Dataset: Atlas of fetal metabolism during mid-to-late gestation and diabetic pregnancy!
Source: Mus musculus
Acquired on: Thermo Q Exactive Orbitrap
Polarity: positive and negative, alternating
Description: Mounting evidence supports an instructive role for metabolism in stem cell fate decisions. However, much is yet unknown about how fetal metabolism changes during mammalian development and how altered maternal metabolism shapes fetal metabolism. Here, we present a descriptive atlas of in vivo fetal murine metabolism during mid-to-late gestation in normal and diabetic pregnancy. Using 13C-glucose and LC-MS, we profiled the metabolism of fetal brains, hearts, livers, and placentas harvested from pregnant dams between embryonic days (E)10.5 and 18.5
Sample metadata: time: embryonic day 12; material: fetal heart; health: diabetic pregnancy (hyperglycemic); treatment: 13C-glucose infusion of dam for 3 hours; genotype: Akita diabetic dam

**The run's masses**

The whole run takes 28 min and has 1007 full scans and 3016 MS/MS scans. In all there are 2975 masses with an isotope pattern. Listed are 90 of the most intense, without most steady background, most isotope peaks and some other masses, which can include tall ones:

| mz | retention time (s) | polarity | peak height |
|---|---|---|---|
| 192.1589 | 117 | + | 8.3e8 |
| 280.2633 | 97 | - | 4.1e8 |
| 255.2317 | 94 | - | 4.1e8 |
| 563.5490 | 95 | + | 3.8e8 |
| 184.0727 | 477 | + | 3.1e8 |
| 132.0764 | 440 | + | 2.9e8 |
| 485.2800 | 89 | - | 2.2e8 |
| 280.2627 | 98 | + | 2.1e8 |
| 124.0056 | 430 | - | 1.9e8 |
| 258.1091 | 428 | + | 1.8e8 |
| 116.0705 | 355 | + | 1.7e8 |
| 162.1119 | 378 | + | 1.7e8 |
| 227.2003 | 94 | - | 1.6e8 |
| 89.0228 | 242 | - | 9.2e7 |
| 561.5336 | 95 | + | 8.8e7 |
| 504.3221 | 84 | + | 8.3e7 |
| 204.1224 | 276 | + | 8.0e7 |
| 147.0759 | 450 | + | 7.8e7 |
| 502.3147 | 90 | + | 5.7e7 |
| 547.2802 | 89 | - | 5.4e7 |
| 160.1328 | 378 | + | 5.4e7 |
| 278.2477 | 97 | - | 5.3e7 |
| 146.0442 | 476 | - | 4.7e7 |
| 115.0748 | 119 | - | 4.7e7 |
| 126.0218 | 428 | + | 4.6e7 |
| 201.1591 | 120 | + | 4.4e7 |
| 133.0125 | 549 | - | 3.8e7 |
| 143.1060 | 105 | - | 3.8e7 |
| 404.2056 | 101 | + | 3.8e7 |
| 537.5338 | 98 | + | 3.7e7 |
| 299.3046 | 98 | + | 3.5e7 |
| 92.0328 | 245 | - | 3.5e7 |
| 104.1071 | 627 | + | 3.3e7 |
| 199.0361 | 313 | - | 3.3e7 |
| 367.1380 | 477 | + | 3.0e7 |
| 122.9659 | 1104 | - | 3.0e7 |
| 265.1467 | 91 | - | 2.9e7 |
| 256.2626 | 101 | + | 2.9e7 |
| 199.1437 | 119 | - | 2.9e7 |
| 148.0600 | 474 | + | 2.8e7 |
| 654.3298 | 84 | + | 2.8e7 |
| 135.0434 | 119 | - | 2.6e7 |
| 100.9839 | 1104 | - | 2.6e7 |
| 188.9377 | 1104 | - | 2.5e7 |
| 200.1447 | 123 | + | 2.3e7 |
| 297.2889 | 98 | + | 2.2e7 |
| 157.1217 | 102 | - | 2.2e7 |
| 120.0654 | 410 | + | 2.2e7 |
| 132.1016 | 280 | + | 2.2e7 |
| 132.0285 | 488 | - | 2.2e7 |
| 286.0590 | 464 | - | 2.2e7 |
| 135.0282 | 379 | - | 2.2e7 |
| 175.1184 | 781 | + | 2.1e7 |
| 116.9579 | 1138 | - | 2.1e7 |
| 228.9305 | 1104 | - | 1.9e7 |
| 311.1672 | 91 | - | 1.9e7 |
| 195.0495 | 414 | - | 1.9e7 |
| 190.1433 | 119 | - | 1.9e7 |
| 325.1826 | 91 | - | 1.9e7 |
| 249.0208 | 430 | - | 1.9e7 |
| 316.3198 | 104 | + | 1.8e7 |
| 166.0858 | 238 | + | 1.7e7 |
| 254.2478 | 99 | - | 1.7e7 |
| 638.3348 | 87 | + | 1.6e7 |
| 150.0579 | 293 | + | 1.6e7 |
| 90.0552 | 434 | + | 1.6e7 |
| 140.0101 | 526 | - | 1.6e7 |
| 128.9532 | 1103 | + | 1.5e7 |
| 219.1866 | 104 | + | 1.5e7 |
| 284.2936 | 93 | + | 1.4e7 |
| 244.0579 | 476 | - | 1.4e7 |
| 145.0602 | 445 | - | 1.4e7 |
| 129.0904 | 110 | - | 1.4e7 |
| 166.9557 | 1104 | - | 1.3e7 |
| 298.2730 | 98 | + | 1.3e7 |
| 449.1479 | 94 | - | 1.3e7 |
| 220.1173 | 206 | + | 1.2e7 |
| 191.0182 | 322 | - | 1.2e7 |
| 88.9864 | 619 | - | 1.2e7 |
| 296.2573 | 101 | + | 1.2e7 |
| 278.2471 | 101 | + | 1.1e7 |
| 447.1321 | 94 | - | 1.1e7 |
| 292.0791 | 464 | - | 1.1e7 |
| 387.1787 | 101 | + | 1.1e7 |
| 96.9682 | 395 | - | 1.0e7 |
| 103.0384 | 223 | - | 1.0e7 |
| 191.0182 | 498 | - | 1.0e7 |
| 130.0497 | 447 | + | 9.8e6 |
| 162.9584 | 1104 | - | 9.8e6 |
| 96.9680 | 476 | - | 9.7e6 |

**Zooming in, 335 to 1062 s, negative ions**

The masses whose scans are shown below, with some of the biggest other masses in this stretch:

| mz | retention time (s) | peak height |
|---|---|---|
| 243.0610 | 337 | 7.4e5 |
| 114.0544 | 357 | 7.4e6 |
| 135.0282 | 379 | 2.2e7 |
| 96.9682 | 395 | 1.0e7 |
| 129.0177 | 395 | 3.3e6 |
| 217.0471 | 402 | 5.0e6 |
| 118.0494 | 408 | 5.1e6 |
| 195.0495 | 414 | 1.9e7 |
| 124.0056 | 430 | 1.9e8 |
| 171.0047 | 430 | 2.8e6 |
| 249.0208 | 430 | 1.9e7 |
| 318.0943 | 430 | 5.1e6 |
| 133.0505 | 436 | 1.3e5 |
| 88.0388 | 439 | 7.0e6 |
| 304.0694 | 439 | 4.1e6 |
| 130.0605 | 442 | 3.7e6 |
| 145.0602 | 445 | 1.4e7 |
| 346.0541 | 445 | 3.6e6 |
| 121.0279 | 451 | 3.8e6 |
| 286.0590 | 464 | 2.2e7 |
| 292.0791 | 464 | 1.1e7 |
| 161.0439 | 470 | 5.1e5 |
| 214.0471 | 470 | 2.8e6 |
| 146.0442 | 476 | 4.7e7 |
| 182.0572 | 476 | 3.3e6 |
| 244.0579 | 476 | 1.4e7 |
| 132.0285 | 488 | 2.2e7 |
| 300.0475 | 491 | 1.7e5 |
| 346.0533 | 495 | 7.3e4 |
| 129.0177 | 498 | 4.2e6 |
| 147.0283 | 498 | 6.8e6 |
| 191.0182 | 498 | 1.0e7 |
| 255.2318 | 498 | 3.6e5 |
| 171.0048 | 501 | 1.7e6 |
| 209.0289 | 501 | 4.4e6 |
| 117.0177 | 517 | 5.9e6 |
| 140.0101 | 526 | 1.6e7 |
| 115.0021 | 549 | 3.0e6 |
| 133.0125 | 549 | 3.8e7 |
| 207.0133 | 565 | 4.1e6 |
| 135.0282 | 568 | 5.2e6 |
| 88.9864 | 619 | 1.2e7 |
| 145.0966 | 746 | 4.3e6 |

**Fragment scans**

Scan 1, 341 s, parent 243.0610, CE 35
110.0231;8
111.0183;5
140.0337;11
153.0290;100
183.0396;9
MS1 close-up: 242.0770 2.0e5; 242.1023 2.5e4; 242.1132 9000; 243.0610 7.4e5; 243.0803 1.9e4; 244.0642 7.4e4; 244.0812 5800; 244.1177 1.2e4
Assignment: [M-H]-, C9H12N2O6, OCC1OC(c2cnc(O)nc2O)C(O)C1O, Pseudouridine [level 2]. (Nucleoside and nucleotide analogues)

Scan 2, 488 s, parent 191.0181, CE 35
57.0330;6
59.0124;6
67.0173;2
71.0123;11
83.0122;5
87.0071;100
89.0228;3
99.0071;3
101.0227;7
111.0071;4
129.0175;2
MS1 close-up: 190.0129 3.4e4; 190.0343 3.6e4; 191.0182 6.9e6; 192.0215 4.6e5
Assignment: C6H7O7-; most likely C6H8O7 as [M-H]-. No structure assigned. Much of the strong signal is not assigned to this ion.

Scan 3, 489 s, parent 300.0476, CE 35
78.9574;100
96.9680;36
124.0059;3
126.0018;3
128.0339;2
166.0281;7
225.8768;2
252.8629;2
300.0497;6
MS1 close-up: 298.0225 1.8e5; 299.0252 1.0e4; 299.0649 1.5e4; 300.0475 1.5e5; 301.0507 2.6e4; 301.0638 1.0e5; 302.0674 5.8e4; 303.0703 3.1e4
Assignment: C8H15NO9P-; most likely C8H16NO9P as [M-H]-. No structure assigned. Much of the strong signal is not assigned to this ion.

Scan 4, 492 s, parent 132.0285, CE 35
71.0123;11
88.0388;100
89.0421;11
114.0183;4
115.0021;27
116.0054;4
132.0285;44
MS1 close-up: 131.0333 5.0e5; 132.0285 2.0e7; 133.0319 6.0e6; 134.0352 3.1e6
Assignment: Losses from the precursor: NH3 to 115.0021, CO2 to 88.0388. No confident formula. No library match.

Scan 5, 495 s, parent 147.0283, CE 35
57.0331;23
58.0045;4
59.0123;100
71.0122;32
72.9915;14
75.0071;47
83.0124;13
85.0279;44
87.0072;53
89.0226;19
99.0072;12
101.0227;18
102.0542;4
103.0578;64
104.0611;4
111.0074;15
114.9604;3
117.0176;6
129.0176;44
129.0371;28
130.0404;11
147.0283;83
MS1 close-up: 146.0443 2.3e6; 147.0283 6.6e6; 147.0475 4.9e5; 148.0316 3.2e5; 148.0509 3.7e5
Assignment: Losses from the precursor: H2O to 129.0176, 2 H2O to 111.0074, CH2O2 to 101.0227, C2H4O2 to 87.0072. No confident formula. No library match.

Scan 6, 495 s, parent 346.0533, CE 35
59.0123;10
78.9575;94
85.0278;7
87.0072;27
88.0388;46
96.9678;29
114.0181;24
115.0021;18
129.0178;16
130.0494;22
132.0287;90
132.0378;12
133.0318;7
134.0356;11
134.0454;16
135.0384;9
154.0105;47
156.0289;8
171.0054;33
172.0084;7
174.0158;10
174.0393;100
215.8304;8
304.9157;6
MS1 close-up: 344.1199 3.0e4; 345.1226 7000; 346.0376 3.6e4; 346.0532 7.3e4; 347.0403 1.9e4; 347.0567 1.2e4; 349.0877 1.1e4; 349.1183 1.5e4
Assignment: The ion is C10H13N5O7P-. Estimated probability 0.97. Likely class: Purine nucleotides. This scan alone may not settle the call.
Assigned peaks:
- m/z 129.0178 C3H3N3O3-•
- m/z 134.0454 C4H8NO4-
- m/z 174.0393 C4H6N4O4-•

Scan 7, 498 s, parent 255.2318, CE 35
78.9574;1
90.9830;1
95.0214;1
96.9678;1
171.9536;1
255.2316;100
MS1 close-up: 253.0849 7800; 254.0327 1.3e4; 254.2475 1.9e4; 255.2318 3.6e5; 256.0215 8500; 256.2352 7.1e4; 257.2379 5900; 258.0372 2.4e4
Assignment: Best ion formula, uncertain: C16H31O2-.

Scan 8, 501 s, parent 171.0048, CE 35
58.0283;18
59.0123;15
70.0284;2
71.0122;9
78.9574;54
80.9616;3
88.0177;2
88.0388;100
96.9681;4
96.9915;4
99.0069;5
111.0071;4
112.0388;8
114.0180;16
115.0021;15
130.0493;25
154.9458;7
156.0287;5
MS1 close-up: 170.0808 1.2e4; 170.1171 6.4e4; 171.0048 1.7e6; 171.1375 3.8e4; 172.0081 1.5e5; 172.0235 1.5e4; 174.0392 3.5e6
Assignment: The ion is C3H8O6P-. This scan alone may not settle the call. Much of the strong signal is not assigned to this ion.

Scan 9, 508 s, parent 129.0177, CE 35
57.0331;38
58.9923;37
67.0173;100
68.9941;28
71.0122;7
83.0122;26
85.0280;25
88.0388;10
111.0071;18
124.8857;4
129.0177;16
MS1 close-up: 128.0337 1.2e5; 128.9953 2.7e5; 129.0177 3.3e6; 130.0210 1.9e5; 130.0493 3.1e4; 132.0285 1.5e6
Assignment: Losses from the precursor: H2O to 111.0071, CO2 to 85.0280, CH2O2 to 83.0122. No confident formula. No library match.

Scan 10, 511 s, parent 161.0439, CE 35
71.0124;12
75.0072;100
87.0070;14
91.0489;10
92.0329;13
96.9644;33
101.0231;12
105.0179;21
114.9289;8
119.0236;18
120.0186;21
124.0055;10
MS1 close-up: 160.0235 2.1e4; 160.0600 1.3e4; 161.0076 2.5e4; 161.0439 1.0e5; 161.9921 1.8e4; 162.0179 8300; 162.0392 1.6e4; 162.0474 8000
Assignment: Best ion formula, uncertain: C6H9O5-. Much of the strong signal is not assigned to this ion.

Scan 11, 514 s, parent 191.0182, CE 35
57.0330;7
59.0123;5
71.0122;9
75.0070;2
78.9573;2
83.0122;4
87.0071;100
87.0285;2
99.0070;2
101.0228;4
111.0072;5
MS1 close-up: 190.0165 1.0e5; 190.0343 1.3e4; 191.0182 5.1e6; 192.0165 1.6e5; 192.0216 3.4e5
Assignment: C6H7O7-; most likely C6H8O7 as [M-H]-. No structure assigned. Much of the strong signal is not assigned to this ion.

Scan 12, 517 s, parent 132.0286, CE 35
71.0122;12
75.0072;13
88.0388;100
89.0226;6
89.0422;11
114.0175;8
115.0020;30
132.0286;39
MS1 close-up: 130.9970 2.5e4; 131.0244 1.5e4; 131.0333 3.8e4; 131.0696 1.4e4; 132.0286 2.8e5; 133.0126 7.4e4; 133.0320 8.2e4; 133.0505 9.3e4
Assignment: Losses from the precursor: NH3 to 115.0020, CO2 to 88.0388. No confident formula. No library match.

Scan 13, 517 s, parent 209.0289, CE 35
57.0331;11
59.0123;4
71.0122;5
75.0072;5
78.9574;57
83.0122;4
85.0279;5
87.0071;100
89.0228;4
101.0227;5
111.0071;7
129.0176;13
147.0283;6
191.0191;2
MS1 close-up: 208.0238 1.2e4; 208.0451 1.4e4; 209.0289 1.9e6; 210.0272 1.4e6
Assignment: Best ion formula, uncertain: C6H9O8-. Another ion of the same compound would help confirm this. Much of the strong signal is not assigned to this ion.

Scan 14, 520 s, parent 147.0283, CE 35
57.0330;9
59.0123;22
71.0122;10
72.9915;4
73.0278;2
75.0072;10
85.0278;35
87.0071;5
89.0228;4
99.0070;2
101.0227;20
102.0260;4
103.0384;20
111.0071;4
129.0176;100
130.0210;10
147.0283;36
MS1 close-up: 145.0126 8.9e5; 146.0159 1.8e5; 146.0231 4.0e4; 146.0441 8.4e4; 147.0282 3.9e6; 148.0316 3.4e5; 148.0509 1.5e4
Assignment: The ion is C5H7O5-.

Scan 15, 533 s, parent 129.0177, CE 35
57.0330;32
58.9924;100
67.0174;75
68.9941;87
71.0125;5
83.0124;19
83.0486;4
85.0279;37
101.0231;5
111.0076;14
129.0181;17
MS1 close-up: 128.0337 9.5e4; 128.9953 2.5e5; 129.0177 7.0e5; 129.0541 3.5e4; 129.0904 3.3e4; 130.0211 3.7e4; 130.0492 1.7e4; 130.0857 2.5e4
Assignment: Losses from the precursor: H2O to 111.0076, CO2 to 85.0279, CH2O2 to 83.0124. No confident formula. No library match.

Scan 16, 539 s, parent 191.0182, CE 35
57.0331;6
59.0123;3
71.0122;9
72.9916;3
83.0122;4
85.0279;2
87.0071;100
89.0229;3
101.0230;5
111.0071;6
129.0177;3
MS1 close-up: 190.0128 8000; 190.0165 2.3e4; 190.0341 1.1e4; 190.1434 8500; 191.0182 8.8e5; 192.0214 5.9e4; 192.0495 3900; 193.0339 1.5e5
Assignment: The ion is C6H7O7-. Much of the strong signal is not assigned to this ion.

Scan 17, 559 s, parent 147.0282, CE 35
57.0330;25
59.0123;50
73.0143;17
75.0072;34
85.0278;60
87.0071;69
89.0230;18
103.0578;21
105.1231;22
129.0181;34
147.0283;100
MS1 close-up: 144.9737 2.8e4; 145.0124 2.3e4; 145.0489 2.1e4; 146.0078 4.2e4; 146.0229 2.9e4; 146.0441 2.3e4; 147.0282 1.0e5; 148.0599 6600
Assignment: Losses from the precursor: H2O to 129.0181, C2H4O2 to 87.0071. No confident formula. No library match.

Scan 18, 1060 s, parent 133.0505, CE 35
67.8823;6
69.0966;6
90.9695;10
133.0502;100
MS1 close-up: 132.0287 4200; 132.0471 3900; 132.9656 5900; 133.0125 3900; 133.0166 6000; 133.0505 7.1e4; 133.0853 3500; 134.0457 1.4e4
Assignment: Best ion formula, uncertain: C5H9O4-.

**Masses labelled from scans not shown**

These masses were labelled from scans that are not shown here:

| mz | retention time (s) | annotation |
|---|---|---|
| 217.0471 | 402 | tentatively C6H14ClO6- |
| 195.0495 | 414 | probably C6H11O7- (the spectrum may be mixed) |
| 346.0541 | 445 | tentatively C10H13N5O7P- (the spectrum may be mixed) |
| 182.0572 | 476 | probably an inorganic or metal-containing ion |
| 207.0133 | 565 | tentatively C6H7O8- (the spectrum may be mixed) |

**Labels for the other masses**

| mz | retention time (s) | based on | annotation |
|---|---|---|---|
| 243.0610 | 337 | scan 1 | putatively Pseudouridine, C9H12N2O6 [M-H]- |
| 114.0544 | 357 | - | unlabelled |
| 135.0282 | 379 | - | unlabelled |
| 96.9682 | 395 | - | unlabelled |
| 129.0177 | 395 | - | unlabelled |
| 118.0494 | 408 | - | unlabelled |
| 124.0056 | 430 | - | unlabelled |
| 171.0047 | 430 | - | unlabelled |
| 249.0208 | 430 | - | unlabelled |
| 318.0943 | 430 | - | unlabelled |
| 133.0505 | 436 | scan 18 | tentatively C5H9O4- |
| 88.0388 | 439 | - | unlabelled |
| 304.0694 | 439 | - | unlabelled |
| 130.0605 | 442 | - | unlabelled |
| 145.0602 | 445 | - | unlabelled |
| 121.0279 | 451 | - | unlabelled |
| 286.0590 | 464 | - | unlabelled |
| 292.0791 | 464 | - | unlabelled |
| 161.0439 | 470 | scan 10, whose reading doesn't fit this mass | unlabelled |
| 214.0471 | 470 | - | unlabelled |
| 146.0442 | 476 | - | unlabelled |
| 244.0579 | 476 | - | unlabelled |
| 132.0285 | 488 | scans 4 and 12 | unlabelled |
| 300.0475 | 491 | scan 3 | probably C8H16NO9P [M-H]- (the spectrum may be mixed) |
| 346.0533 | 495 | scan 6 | probably C10H13N5O7P- |
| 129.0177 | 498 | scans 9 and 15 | unlabelled |
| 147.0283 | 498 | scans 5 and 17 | unlabelled |
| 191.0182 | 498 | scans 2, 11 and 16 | probably C6H8O7 [M-H]- (the spectrum may be mixed) |
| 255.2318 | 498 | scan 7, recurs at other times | tentatively C16H31O2- (perhaps background, or a peak's tail) |
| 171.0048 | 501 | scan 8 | probably C3H8O6P- (the spectrum may be mixed) |
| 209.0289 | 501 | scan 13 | tentatively C6H9O8- (the spectrum may be mixed) |
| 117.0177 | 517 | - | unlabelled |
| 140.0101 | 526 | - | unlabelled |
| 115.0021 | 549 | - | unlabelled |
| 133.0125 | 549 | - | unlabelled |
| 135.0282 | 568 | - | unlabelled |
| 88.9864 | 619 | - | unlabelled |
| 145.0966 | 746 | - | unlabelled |